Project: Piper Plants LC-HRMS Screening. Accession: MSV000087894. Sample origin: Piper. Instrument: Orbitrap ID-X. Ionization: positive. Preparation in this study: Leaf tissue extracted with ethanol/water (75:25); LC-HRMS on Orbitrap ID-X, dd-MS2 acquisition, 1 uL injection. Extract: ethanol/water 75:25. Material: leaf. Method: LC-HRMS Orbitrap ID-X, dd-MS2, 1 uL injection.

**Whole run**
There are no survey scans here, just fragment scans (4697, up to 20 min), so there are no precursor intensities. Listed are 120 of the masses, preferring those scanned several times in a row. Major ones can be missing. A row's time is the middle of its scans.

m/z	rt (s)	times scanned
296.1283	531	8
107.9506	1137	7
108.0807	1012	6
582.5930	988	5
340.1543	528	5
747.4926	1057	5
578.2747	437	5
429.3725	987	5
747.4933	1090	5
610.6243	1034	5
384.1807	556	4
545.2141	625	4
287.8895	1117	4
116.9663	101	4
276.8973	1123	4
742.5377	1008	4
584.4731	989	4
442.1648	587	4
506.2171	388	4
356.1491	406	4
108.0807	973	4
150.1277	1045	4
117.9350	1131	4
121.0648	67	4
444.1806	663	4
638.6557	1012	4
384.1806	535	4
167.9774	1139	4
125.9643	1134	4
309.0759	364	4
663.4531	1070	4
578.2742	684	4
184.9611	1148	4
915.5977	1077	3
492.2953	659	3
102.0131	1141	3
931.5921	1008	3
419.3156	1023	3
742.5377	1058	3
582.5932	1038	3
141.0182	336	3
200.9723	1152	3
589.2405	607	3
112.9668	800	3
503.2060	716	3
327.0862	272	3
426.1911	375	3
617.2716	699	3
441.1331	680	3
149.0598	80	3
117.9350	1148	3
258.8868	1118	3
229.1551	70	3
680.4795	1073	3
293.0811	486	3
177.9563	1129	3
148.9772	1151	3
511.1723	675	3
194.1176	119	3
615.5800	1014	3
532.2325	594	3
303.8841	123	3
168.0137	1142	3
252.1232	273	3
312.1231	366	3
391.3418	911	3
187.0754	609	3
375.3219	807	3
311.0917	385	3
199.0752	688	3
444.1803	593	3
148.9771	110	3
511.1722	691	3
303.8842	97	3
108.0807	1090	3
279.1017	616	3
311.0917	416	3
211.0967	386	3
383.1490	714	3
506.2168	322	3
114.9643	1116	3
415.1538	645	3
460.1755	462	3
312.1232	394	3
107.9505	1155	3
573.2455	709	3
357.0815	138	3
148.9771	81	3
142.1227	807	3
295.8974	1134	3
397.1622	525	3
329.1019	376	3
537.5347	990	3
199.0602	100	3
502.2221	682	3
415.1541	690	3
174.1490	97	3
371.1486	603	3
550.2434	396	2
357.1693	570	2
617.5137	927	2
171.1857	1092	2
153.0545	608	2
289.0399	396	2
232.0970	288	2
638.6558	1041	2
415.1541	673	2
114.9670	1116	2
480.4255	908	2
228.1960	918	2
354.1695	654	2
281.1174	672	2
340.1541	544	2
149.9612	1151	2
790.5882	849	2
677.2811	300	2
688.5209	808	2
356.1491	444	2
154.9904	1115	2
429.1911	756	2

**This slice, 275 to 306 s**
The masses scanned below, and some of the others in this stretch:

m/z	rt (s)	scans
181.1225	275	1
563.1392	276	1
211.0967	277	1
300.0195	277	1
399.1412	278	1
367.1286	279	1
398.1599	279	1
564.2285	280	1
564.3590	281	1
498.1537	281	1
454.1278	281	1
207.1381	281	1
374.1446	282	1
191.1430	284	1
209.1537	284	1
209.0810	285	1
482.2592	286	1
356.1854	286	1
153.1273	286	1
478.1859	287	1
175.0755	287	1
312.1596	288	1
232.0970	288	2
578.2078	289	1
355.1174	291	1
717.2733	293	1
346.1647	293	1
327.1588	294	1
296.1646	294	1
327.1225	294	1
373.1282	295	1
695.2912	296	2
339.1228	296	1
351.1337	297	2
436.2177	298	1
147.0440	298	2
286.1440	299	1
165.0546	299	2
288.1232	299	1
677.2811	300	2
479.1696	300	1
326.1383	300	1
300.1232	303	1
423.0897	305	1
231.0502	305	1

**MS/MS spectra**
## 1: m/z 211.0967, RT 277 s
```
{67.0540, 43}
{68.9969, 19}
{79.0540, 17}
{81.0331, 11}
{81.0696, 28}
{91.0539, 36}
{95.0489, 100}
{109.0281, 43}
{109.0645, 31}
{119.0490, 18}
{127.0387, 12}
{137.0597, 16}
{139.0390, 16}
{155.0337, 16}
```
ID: C11H15O4+; most likely C11H14O4 as [M+H]+. No structure assigned. Confidence 0.80.
Assigned peaks:
- m/z 67.0540 C5H7+
- m/z 68.9969 C3HO2+
- m/z 79.0540 C6H7+
- m/z 81.0331 C5H5O+
- m/z 81.0696 C6H9+
- m/z 91.0539 C7H7+
- m/z 95.0489 C6H7O+
- m/z 109.0281 C6H5O2+
- m/z 109.0645 C7H9O+
- m/z 119.0490 C8H7O+
- m/z 127.0387 C6H7O3+
- m/z 137.0597 C8H9O2+
- m/z 139.0390 C7H7O3+
- m/z 155.0337 C7H7O4+

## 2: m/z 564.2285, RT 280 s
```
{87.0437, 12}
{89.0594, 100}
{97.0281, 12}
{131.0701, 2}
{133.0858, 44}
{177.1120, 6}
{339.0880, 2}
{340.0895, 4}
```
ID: By mass alone: 133.0858 C6H13O3+, 97.0281 C5H5O2+, 89.0594 C4H9O2+, 87.0437 C4H7O2+. Often a marker: 133.0858 (polyethylene glycol unit), 89.0594 (polyethylene glycol unit); isomers are possible.

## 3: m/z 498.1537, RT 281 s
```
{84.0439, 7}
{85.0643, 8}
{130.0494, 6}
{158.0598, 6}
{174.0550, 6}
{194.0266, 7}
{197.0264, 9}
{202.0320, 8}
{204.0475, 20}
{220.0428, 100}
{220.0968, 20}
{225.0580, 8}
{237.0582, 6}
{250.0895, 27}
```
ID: Candidate ion formulas, none certain: C21H28N3O9S+, score 0.40. By mass alone: 130.0494 C5H8NO3+, 85.0643 C5H9O+, 84.0439 C4H6NO+.

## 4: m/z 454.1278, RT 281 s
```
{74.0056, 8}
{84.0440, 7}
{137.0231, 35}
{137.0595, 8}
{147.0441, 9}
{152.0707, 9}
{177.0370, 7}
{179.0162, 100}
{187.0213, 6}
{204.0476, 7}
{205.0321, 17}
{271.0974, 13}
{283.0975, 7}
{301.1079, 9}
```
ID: Ion formula probably C19H24N3O8S+. Confidence 0.59. Class: Carboxylic acids and derivatives.
Assigned peaks:
- m/z 74.0056 C2H4NS+
- m/z 84.0440 C4H6NO+
- m/z 137.0231 C7H5O3+
- m/z 137.0595 C8H9O2+
- m/z 147.0441 C9H7O2+
- m/z 152.0707 C8H10NO2+
- m/z 177.0370 C10H9OS+
- m/z 179.0162 C9H7O2S+
- m/z 187.0213 C11H7OS+
- m/z 204.0476 C11H10NOS+
- m/z 205.0321 C11H9O2S+
- m/z 271.0974 C11H17N3O3S+•
Candidates for C19H23N3O8S [M+H]+, with the chance of each:
- NC(CCC(=O)NC(CSC(=Cc1ccccc1)C(=O)O)C(=O)NCC(=O)O)C(=O)O (in silico) 11%
- NC(CCC(=O)NC(CSC(C=O)C(=O)c1ccccc1)C(=O)NCC(=O)O)C(=O)O (in silico) 3%
- other 86%

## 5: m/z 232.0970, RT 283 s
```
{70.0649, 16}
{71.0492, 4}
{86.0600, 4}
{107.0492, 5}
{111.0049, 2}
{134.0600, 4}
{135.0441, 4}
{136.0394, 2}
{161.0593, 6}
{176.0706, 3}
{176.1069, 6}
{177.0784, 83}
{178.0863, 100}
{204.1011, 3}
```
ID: Ion formula probably C13H14NO3+. Confidence 0.58.
Assigned peaks:
- m/z 70.0649 C4H8N+
- m/z 86.0600 C4H8NO+
- m/z 107.0492 C7H7O+
- m/z 161.0593 C10H9O2+
- m/z 176.1069 C11H14NO+
- m/z 177.0784 C10H11NO2+•
- m/z 178.0863 C10H12NO2+

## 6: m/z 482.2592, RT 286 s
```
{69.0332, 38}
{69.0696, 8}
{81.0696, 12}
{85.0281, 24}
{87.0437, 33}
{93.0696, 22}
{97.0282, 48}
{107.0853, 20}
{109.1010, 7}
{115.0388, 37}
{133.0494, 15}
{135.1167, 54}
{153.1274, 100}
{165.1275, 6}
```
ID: Level 3: related to the [M+NH4]+ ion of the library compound, CC(O)C=CC1C(C)CC(OC2OC(COC3OCC(O)(CO)C3O)C(O)C(O)C2O)CC1(C)C, with -C3H6 (-42.0470 Da). Formula C21H36O11, [M+NH4]+. The link is tentative.
Assigned peaks:
- m/z 69.0332 C4H5O+
- m/z 69.0696 C5H9+
- m/z 81.0696 C6H9+
- m/z 85.0281 C4H5O2+
- m/z 87.0437 C4H7O2+
- m/z 93.0696 C7H9+
- m/z 97.0282 C5H5O2+
- m/z 107.0853 C8H11+
- m/z 109.1010 C8H13+
- m/z 115.0388 C5H7O3+
- m/z 133.0494 C5H9O4+
- m/z 135.1167 C10H15+
- m/z 153.1274 C10H17O+

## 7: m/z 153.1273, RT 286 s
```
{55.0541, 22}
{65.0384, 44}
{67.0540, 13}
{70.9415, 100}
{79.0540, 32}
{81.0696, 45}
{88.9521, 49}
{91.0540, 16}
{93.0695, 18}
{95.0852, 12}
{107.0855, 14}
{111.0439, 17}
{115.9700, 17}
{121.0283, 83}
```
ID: C10H17O+; most likely C10H16O as [M+H]+. No structure assigned. Much of the strong signal is not assigned to this ion.

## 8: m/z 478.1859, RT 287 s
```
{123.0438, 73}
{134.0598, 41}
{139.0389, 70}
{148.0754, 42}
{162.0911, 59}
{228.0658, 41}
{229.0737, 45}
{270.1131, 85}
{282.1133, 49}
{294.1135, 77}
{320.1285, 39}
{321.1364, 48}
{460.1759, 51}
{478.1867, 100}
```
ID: C27H28NO7+; most likely C27H27NO7 as [M+H]+. No structure assigned. Confidence 0.80.
Assigned peaks:
- m/z 123.0438 C7H7O2+
- m/z 134.0598 C8H8NO+
- m/z 139.0389 C7H7O3+
- m/z 148.0754 C9H10NO+
- m/z 162.0911 C10H12NO+
- m/z 228.0658 C13H10NO3+
- m/z 229.0737 C13H11NO3+•
- m/z 460.1759 C27H26NO6+
- m/z 478.1867 C27H28NO7+ precursor

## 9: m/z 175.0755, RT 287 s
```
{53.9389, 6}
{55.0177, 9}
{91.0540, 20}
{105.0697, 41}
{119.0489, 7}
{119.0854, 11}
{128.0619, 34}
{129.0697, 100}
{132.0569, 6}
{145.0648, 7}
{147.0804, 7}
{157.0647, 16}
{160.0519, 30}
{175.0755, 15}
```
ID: The ion is C11H11O2+. Confidence 1.00.
Assigned peaks:
- m/z 55.0177 C3H3O+
- m/z 91.0540 C7H7+
- m/z 105.0697 C8H9+
- m/z 119.0489 C8H7O+
- m/z 119.0854 C9H11+
- m/z 128.0619 C10H8+•
- m/z 129.0697 C10H9+
- m/z 145.0648 C10H9O+
- m/z 147.0804 C10H11O+
- m/z 157.0647 C11H9O+
- m/z 160.0519 C10H8O2+•
- m/z 175.0755 C11H11O2+ precursor

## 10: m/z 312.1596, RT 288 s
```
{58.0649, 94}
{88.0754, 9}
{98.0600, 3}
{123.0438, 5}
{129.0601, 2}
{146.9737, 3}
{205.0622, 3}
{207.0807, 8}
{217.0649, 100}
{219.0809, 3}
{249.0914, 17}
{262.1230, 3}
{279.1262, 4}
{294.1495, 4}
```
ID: The ion is C19H22NO3+. Confidence 1.00.
Assigned peaks:
- m/z 58.0649 C3H8N+
- m/z 88.0754 C4H10NO+
- m/z 123.0438 C7H7O2+
- m/z 207.0807 C15H11O+
- m/z 217.0649 C16H9O+
- m/z 249.0914 C17H13O2+

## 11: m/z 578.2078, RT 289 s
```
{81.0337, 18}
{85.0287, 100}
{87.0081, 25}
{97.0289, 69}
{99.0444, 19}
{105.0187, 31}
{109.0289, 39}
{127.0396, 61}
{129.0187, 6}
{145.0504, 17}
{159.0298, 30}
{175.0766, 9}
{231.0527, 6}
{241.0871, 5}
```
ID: C24H36NO15+; most likely C24H32O15 as [M+NH4]+. No structure assigned. Confidence 0.98.
Assigned peaks:
- m/z 81.0337 C5H5O+
- m/z 85.0287 C4H5O2+
- m/z 87.0081 C3H3O3+
- m/z 97.0289 C5H5O2+
- m/z 99.0444 C5H7O2+
- m/z 105.0187 C3H5O4+
- m/z 109.0289 C6H5O2+
- m/z 127.0396 C6H7O3+
- m/z 129.0187 C5H5O4+

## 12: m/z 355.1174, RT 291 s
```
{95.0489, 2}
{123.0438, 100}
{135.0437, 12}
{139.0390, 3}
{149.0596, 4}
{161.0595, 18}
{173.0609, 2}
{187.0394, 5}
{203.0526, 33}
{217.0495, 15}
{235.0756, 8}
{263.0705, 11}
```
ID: The ion is C20H19O6+. Confidence 0.98.
Assigned peaks:
- m/z 123.0438 C7H7O2+
- m/z 135.0437 C8H7O2+
- m/z 149.0596 C9H9O2+
- m/z 161.0595 C10H9O2+
- m/z 187.0394 C11H7O3+
- m/z 217.0495 C12H9O4+
- m/z 235.0756 C16H11O2+
- m/z 263.0705 C17H11O3+

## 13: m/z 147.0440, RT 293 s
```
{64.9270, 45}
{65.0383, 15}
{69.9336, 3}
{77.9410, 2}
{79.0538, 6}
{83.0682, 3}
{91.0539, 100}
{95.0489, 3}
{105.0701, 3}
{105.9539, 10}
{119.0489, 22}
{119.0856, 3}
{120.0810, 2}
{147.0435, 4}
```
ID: The ion is C9H7O2+. Confidence 1.00.
Assigned peaks:
- m/z 65.0383 C5H5+
- m/z 91.0539 C7H7+
- m/z 119.0489 C8H7O+
- m/z 147.0435 C9H7O2+ precursor

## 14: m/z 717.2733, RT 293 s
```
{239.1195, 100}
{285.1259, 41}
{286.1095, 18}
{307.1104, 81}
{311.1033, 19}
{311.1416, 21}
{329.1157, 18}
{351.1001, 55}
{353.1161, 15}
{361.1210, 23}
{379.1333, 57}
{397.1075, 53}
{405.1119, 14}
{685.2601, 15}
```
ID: C35H42N4NaO11+; most likely C35H42N4O11 as [M+Na]+. No structure assigned. Another ion of the same compound would help confirm this. Confidence 0.82.
Assigned peaks:
- m/z 285.1259 C21H17O+
- m/z 286.1095 C19H14N2O+•
- m/z 311.1033 C20H16NaO2+
- m/z 311.1416 C23H19O+
- m/z 329.1157 C22H17O3+
- m/z 379.1333 C14H23N2O10+
- m/z 397.1075 C14H20N3NaO9+•

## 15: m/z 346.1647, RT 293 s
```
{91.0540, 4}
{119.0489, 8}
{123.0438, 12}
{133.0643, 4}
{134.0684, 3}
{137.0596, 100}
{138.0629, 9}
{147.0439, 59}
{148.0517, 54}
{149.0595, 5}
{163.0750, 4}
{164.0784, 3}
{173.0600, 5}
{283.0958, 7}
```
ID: The ion is C19H24NO5+. Confidence 1.00.
Assigned peaks:
- m/z 91.0540 C7H7+
- m/z 119.0489 C8H7O+
- m/z 123.0438 C7H7O2+
- m/z 133.0643 C9H9O+
- m/z 137.0596 C8H9O2+
- m/z 147.0439 C9H7O2+
- m/z 148.0517 C9H8O2+•
- m/z 149.0595 C9H9O2+
- m/z 173.0600 C11H9O2+
- m/z 283.0958 C17H15O4+

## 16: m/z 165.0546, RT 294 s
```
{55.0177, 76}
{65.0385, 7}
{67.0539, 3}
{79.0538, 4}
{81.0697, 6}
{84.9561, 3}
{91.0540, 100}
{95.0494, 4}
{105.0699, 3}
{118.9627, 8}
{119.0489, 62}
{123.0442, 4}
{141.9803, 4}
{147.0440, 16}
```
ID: The ion is C9H9O3+. Confidence 1.00.
Assigned peaks:
- m/z 55.0177 C3H3O+
- m/z 65.0385 C5H5+
- m/z 79.0538 C6H7+
- m/z 81.0697 C6H9+
- m/z 91.0540 C7H7+
- m/z 95.0494 C6H7O+
- m/z 119.0489 C8H7O+
- m/z 123.0442 C7H7O2+
- m/z 147.0440 C9H7O2+

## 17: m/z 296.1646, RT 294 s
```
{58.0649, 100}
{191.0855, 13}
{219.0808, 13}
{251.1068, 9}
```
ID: C19H22NO2+; most likely C19H22NO2 as [M]+. No structure assigned. Confidence 0.98. Class: Aporphines.
Assigned peaks:
- m/z 58.0649 C3H8N+
- m/z 191.0855 C15H11+
- m/z 219.0808 C16H11O+
- m/z 251.1068 C17H15O2+
Candidates for C19H22NO2 [M]+, with the chance of each:
- COc1ccc2c(c1O)-c1cccc3c1C(C2)[N+](C)(C)CC3 14%
- COc1cc2c3c(c1O)-c1ccccc1CC3[N+](C)(C)CC2 (in silico) 12%
- Annonamine, COc1c(O)cc2c3c1-c1ccccc1CC3[N+](C)(C)CC2 8%
- other 66%

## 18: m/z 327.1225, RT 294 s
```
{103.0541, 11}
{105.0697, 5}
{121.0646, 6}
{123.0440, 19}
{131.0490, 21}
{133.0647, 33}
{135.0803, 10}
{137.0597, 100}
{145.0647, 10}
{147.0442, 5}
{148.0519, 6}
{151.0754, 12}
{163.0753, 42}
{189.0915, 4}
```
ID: Ion formula probably C19H19O5+. Confidence 0.88.
Assigned peaks:
- m/z 103.0541 C8H7+
- m/z 105.0697 C8H9+
- m/z 121.0646 C8H9O+
- m/z 123.0440 C7H7O2+
- m/z 131.0490 C9H7O+
- m/z 133.0647 C9H9O+
- m/z 135.0803 C9H11O+
- m/z 137.0597 C8H9O2+
- m/z 145.0647 C10H9O+
- m/z 147.0442 C9H7O2+
- m/z 151.0754 C9H11O2+
- m/z 163.0753 C10H11O2+
- m/z 189.0915 C12H13O2+

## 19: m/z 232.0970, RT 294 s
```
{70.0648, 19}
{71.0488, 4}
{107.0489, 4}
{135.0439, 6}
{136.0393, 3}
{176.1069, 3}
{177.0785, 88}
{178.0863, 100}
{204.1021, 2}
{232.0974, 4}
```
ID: Ion formula probably C13H14NO3+. Confidence 0.58.
Assigned peaks:
- m/z 70.0648 C4H8N+
- m/z 135.0439 C8H7O2+
- m/z 177.0785 C10H11NO2+•
- m/z 178.0863 C10H12NO2+
- m/z 232.0974 C13H14NO3+ precursor

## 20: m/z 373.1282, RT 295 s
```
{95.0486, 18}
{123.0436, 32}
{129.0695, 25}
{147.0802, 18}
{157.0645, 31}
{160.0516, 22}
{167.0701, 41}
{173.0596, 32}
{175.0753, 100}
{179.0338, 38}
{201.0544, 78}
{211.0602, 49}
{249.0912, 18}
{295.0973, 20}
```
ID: C20H21O7+; most likely C20H20O7 as [M+H]+. No structure assigned. Confidence 0.85.
Assigned peaks:
- m/z 95.0486 C6H7O+
- m/z 123.0436 C7H7O2+
- m/z 129.0695 C10H9+
- m/z 147.0802 C10H11O+
- m/z 157.0645 C11H9O+
- m/z 160.0516 C10H8O2+•
- m/z 167.0701 C9H11O3+
- m/z 173.0596 C11H9O2+
- m/z 175.0753 C11H11O2+
- m/z 179.0338 C9H7O4+
- m/z 201.0544 C12H9O3+
- m/z 211.0602 C10H11O5+
- m/z 249.0912 C17H13O2+

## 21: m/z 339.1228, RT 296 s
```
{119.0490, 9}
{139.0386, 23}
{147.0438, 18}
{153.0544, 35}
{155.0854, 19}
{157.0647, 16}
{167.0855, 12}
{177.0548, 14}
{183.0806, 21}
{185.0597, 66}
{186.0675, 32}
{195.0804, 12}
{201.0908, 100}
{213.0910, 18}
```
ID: The ion is C20H19O5+. Confidence 0.99.
Assigned peaks:
- m/z 119.0490 C8H7O+
- m/z 139.0386 C7H7O3+
- m/z 147.0438 C9H7O2+
- m/z 153.0544 C8H9O3+
- m/z 155.0854 C12H11+
- m/z 157.0647 C11H9O+
- m/z 167.0855 C13H11+
- m/z 177.0548 C10H9O3+
- m/z 183.0806 C13H11O+
- m/z 185.0597 C12H9O2+
- m/z 186.0675 C12H10O2+•
- m/z 195.0804 C14H11O+
- m/z 201.0908 C13H13O2+
- m/z 213.0910 C14H13O2+

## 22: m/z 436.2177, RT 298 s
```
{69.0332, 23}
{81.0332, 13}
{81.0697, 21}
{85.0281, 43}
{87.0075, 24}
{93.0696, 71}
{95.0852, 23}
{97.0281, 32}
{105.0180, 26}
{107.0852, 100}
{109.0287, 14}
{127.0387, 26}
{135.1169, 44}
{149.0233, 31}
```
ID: C19H34NO10+; most likely C19H30O10 as [M+NH4]+. No structure assigned. Confidence 0.97.
Assigned peaks:
- m/z 69.0332 C4H5O+
- m/z 81.0332 C5H5O+
- m/z 81.0697 C6H9+
- m/z 85.0281 C4H5O2+
- m/z 87.0075 C3H3O3+
- m/z 93.0696 C7H9+
- m/z 95.0852 C7H11+
- m/z 97.0281 C5H5O2+
- m/z 105.0180 C3H5O4+
- m/z 107.0852 C8H11+
- m/z 109.0287 C6H5O2+
- m/z 127.0387 C6H7O3+
- m/z 135.1169 C10H15+
- m/z 149.0233 C8H5O3+
Candidates for C19H30O10 [M+NH4]+, with the chance of each:
- CC(C)C1=CC(OC2OC(COC(=O)CC(=O)O)C(O)C(O)C2O)C(C)(O)CC1 11%
- CC(C)C1=C(OC2OC(COC(=O)CC(=O)O)C(O)C(O)C2O)CC(C)(O)CC1 4%
- other 85%

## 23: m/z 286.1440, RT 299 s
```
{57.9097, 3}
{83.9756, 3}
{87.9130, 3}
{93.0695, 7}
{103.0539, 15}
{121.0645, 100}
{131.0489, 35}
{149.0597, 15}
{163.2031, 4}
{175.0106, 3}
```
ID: The ion is C17H20NO3+. Confidence 1.00.
Assigned peaks:
- m/z 93.0695 C7H9+
- m/z 103.0539 C8H7+
- m/z 121.0645 C8H9O+
- m/z 131.0489 C9H7O+
- m/z 149.0597 C9H9O2+

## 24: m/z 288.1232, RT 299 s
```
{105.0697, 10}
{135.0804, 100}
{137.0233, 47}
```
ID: The ion is C16H18NO4+. Confidence 1.00.
Assigned peaks:
- m/z 105.0697 C8H9+
- m/z 135.0804 C9H11O+
- m/z 137.0233 C7H5O3+

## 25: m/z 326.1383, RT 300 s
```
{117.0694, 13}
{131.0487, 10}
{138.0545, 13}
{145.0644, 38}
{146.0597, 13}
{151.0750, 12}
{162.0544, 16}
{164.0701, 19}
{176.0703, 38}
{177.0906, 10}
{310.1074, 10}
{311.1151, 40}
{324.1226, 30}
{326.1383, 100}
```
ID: The ion is C19H20NO4+. Confidence 0.96.
Assigned peaks:
- m/z 117.0694 C9H9+
- m/z 131.0487 C9H7O+
- m/z 138.0545 C7H8NO2+
- m/z 145.0644 C10H9O+
- m/z 146.0597 C9H8NO+
- m/z 151.0750 C9H11O2+
- m/z 162.0544 C9H8NO2+
- m/z 164.0701 C9H10NO2+
- m/z 176.0703 C10H10NO2+
- m/z 177.0906 C11H13O2+
- m/z 310.1074 C18H16NO4+
- m/z 311.1151 C18H17NO4+•
- m/z 326.1383 C19H20NO4+ precursor

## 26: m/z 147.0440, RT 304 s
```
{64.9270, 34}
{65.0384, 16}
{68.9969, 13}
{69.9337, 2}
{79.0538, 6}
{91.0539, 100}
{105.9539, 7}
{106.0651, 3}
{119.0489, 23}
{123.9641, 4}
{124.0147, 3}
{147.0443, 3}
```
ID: The ion is C9H7O2+. Confidence 1.00.
Assigned peaks:
- m/z 65.0384 C5H5+
- m/z 68.9969 C3HO2+
- m/z 91.0539 C7H7+
- m/z 119.0489 C8H7O+
- m/z 147.0443 C9H7O2+ precursor

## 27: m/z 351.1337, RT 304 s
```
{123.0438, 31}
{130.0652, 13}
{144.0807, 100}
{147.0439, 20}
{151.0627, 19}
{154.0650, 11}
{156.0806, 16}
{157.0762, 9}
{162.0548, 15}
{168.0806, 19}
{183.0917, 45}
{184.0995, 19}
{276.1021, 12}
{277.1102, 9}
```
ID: C20H19N2O4+; most likely C20H18N2O4 as [M+H]+. No structure assigned. Confidence 0.87. Class: Harmala alkaloids.
Assigned peaks:
- m/z 123.0438 C7H7O2+
- m/z 130.0652 C9H8N+
- m/z 144.0807 C10H10N+
- m/z 147.0439 C9H7O2+
- m/z 151.0627 C8H9NO2+•
- m/z 154.0650 C11H8N+
- m/z 156.0806 C11H10N+
- m/z 157.0762 C10H9N2+
- m/z 162.0548 C9H8NO2+
- m/z 168.0806 C12H10N+
- m/z 183.0917 C12H11N2+
- m/z 184.0995 C12H12N2+•
- m/z 276.1021 C18H14NO2+

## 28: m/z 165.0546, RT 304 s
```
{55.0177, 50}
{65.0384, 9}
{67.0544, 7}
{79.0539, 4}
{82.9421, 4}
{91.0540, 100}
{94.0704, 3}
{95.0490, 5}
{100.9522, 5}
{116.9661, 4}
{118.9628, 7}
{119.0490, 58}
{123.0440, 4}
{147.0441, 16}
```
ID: The ion is C9H9O3+. Confidence 1.00. Class: Cinnamic acids and derivatives.
Assigned peaks:
- m/z 55.0177 C3H3O+
- m/z 65.0384 C5H5+
- m/z 67.0544 C5H7+
- m/z 79.0539 C6H7+
- m/z 91.0540 C7H7+
- m/z 95.0490 C6H7O+
- m/z 119.0490 C8H7O+
- m/z 147.0441 C9H7O2+

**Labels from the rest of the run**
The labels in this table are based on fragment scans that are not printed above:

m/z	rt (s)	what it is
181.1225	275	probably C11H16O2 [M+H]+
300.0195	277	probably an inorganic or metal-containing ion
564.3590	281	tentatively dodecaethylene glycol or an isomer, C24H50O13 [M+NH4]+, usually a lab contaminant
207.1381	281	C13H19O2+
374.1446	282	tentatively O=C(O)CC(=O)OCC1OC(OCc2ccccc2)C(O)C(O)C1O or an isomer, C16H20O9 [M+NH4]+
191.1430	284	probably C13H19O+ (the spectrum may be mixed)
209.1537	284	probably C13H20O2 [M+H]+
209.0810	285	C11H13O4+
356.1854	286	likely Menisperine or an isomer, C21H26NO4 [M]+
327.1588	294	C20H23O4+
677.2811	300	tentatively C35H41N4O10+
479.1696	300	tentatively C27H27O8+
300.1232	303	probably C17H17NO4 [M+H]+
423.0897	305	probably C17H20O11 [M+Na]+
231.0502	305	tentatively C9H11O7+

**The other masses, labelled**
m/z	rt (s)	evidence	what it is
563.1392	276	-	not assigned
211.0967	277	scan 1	probably C11H14O4 [M+H]+
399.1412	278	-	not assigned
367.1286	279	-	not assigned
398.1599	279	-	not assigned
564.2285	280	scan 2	not assigned
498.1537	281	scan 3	not assigned
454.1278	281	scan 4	tentatively C19H24N3O8S+
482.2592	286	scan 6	probably C21H36O11 [M+NH4]+
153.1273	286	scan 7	probably C10H16O [M+H]+ (the spectrum may be mixed)
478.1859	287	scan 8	probably C27H27NO7 [M+H]+
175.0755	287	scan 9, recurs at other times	C11H11O2+ (perhaps background, or a peak's tail)
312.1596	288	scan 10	C19H22NO3+
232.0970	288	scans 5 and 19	tentatively C13H14NO3+
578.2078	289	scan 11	probably C24H32O15 [M+NH4]+
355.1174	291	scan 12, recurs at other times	C20H19O6+ (perhaps background, or a peak's tail)
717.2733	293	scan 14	probably C35H42N4O11 [M+Na]+
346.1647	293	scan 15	C19H24NO5+
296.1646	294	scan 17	probably C19H22NO2 [M]+
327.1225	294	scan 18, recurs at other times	tentatively C19H19O5+ (perhaps background, or a peak's tail)
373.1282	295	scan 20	probably C20H20O7 [M+H]+
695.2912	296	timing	probably [M+H]+ of the molecule that gives 717.2733 (C35H42N4O11)
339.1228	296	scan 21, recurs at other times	C20H19O5+ (perhaps background, or a peak's tail)
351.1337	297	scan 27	probably C20H18N2O4 [M+H]+
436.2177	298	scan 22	probably C19H30O10 [M+NH4]+
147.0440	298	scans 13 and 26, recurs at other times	C9H7O2+ (perhaps background, or a peak's tail)
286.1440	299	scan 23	C17H20NO3+
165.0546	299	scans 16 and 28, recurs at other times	C9H9O3+ (perhaps background, or a peak's tail)
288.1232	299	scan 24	C16H18NO4+
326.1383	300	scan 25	C19H20NO4+

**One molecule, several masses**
- At 293 s, 2 masses probably come from one molecule, C35H42N4O11: 717.2733 [M+Na]+ and 695.2912 [M+H]+.